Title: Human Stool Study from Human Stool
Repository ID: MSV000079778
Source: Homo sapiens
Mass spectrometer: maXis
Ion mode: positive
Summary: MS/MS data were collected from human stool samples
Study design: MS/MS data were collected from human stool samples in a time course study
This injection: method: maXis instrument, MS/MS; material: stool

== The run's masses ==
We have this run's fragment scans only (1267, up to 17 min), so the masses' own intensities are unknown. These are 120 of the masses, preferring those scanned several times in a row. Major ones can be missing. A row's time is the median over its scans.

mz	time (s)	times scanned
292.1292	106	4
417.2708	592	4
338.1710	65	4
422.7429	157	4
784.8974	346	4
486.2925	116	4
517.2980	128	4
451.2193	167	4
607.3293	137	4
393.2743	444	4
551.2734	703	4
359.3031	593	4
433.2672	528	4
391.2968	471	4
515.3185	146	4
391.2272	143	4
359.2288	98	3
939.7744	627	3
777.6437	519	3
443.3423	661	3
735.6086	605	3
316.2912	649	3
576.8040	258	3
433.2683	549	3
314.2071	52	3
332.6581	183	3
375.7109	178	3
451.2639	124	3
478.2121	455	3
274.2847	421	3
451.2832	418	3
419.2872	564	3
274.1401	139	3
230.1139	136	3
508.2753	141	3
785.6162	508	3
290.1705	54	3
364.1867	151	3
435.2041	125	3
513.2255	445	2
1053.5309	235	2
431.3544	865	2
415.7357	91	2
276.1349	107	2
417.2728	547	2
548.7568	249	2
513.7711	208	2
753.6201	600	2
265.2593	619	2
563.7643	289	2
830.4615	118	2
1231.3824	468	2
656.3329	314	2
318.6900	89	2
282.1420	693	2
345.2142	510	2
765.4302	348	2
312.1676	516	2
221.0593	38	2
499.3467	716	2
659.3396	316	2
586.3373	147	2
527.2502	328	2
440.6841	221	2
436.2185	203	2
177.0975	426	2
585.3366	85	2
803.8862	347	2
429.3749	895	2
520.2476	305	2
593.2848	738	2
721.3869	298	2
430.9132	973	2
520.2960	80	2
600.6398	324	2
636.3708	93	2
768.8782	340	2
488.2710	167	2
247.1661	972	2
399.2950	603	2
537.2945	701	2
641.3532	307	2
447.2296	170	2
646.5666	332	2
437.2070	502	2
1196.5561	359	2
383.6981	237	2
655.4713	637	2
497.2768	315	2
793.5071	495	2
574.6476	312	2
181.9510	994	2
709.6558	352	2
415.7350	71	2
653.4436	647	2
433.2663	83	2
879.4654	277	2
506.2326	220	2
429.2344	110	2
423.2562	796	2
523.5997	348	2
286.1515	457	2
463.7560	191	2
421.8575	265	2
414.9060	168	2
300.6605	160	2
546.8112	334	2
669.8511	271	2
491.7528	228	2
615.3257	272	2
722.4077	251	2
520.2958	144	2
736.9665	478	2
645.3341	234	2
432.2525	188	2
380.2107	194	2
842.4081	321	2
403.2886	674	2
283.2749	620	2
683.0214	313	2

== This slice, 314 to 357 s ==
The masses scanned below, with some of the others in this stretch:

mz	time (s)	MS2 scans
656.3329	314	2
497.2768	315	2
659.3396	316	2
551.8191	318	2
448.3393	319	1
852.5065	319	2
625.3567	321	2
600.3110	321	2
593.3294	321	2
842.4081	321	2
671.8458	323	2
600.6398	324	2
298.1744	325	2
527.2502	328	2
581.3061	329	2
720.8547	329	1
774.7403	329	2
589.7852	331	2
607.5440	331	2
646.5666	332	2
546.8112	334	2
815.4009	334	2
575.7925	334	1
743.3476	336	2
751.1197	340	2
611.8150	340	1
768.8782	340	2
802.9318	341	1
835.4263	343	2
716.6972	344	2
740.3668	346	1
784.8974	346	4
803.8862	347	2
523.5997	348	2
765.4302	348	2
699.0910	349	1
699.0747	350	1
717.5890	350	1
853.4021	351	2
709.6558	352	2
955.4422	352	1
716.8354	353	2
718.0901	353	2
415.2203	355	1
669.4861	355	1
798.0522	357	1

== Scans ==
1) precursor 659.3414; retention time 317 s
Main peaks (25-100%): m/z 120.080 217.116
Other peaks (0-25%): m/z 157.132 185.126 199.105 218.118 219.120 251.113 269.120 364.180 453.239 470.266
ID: Ranked ion formulas (unconfirmed): C40H48N2NaO5+, score 0.17. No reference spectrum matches.

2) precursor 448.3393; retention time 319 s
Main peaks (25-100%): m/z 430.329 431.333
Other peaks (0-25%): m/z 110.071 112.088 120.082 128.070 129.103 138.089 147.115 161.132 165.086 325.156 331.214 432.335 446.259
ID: Precursor loses H2O to 430.329. Ion formula C27H46NO4+; adduct and structure open. Estimated probability 0.96. Class: Steroids and steroid derivatives. This scan alone may not settle the call.

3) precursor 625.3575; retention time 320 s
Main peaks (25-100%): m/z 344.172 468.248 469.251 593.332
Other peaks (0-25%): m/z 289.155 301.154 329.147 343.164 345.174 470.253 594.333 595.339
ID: Assigned product ions: 593.332 C33H45N4O6+, 468.248 C26H34N3O5+. C34H49N4O7+; most likely C34H48N4O7 as [M+H]+. No structure assigned. Estimated probability 0.93. Class: Tetrapyrroles and derivatives.

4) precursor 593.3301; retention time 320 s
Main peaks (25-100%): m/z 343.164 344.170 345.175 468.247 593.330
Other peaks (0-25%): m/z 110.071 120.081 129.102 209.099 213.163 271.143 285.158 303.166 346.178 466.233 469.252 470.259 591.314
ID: C33H45N4O6+; most likely C33H44N4O6 as [M+H]+. No structure assigned. Estimated probability 0.85. Class: Tetrapyrroles and derivatives.
Structure candidates for C33H44N4O6 [M+H]+, most likely first: CCC1=C(C)C(=O)NC1CC1=NC(=Cc2[nH]c(CC3NC(=O)C(CC)C3C)c(C)c2CCC(=O)O)C(CCC(=O)O)=C1C (in silico): 0.12; CCC=C(C)C(Cc1[nH]c(C=C2N=C(CC3NC(=O)C(C)=C3CC)C(C)=C2CCC(=O)O)c(CCC(=O)O)c1C)NC=O: 0.04; not listed: 0.84

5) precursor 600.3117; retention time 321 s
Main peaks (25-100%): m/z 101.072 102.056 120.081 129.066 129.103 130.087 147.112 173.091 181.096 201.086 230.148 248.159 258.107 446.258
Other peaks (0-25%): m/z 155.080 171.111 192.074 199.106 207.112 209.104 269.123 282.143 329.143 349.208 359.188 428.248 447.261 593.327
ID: By mass alone: 102.056 C4H8NO2+, 101.072 C4H9N2O+. No formula scored well. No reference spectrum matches.

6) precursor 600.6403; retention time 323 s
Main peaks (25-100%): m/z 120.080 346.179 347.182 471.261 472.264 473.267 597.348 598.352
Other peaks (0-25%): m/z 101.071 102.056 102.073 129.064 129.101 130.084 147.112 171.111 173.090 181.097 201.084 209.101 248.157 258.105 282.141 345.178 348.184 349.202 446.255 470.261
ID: By mass alone: 102.056 C4H8NO2+, 101.071 C4H9N2O+. No formula scored well. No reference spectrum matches.

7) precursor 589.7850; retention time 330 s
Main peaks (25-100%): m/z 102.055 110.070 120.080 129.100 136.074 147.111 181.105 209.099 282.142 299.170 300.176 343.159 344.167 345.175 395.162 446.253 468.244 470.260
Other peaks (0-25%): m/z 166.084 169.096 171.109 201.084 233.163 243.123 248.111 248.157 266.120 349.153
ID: By mass alone: 102.055 C4H8NO2+. No formula scored well. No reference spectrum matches.

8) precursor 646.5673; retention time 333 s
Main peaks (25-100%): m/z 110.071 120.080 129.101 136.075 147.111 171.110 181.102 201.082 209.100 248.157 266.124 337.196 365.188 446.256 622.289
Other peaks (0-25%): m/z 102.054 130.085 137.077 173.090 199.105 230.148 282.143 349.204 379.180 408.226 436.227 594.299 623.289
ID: By mass alone: 147.111 C6H15N2O2+, 102.054 C4H8NO2+. No formula scored well. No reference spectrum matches.

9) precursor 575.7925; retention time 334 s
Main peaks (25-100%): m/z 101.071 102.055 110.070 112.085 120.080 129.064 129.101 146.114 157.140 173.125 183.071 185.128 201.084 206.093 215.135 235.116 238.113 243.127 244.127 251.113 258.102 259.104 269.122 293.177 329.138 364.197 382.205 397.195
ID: By mass alone: 102.055 C4H8NO2+, 101.071 C4H9N2O+. No formula scored well. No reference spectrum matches.

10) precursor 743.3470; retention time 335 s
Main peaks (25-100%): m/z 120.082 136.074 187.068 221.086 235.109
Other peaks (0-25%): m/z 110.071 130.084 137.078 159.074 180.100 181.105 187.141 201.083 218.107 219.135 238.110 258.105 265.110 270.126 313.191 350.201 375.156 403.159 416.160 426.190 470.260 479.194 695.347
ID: Precursor loses CH4S to 695.347. No formula scored well. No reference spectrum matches.

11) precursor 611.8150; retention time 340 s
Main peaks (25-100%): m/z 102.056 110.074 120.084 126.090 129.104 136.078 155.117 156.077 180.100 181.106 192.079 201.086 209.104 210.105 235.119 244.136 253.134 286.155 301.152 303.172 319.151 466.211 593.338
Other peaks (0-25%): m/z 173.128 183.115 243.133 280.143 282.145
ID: By mass alone: 102.056 C4H8NO2+. No formula scored well. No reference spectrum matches.

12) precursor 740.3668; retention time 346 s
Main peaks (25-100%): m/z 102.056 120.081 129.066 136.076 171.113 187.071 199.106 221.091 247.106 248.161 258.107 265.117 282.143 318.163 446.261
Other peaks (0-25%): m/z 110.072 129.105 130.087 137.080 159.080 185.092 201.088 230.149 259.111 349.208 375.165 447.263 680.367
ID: By mass alone: 102.056 C4H8NO2+. No formula scored well. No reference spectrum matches.

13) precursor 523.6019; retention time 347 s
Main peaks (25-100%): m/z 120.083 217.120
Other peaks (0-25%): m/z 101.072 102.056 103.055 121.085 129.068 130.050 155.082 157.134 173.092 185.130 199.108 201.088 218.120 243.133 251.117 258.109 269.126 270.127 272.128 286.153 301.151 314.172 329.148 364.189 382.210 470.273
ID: By mass alone: 102.056 C4H8NO2+, 101.072 C4H9N2O+. No formula scored well. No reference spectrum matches.

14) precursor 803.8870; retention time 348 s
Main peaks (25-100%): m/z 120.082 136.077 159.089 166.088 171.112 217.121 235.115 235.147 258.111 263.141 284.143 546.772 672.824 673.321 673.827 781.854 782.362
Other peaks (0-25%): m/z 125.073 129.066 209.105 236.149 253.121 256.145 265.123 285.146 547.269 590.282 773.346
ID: No formula scored well. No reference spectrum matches.

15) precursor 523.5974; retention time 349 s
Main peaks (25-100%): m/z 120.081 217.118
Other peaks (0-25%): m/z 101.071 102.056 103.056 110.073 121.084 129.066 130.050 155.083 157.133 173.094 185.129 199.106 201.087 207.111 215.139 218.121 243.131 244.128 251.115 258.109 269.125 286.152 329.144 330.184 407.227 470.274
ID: By mass alone: 102.056 C4H8NO2+, 101.071 C4H9N2O+. No formula scored well. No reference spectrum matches.

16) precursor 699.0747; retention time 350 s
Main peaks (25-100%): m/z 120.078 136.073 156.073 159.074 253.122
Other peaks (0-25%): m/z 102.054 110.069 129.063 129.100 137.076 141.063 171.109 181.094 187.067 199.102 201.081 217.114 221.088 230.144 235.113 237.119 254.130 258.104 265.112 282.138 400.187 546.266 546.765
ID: By mass alone: 102.054 C4H8NO2+. No formula scored well. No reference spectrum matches.

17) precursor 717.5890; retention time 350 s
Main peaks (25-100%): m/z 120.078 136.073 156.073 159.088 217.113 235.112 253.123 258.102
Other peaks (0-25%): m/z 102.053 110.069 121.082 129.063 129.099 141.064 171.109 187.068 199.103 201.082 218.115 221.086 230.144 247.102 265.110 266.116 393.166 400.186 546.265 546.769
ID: By mass alone: 102.053 C4H8NO2+. No formula scored well. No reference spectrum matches.

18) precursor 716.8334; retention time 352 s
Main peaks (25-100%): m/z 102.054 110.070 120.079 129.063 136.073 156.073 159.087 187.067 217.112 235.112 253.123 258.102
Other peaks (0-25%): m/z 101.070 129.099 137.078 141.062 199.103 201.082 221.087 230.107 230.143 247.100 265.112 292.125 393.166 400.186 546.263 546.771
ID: By mass alone: 102.054 C4H8NO2+, 101.070 C4H9N2O+. No formula scored well. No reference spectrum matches.

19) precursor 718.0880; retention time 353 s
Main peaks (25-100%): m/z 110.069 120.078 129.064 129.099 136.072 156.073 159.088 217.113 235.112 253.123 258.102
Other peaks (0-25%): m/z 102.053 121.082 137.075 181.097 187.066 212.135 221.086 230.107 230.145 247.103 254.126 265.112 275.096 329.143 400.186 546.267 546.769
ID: By mass alone: 102.053 C4H8NO2+. No formula scored well. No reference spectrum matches.

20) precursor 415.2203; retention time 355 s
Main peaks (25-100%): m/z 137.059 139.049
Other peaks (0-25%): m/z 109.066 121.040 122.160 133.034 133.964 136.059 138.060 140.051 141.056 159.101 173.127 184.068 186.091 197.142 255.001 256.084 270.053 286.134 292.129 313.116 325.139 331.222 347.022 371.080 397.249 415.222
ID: Best ion formula, uncertain: C23H31N2O5+. This scan alone may not settle the call. Estimated probability 0.72.

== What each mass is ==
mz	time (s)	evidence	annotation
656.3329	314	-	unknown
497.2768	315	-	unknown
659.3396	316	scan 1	unknown
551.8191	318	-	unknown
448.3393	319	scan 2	probably C27H46NO4+
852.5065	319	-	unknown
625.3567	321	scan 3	probably C34H48N4O7 [M+H]+
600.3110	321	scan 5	unknown
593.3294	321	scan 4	probably C33H44N4O6 [M+H]+
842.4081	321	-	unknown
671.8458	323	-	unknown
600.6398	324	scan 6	unknown
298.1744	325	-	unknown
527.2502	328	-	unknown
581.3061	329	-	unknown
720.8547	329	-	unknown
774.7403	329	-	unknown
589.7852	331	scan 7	unknown
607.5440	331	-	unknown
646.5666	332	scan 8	unknown
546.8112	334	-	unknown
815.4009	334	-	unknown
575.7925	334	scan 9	unknown
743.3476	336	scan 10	unknown
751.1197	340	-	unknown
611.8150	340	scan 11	unknown
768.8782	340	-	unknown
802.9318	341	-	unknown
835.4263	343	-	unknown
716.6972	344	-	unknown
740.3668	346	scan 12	unknown
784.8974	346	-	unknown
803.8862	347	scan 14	unknown
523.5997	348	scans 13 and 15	unknown
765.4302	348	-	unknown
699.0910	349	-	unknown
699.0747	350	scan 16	unknown
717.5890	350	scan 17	unknown
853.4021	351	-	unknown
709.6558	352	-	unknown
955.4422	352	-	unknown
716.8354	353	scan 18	unknown
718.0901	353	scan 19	unknown
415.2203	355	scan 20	tentatively C23H31N2O5+
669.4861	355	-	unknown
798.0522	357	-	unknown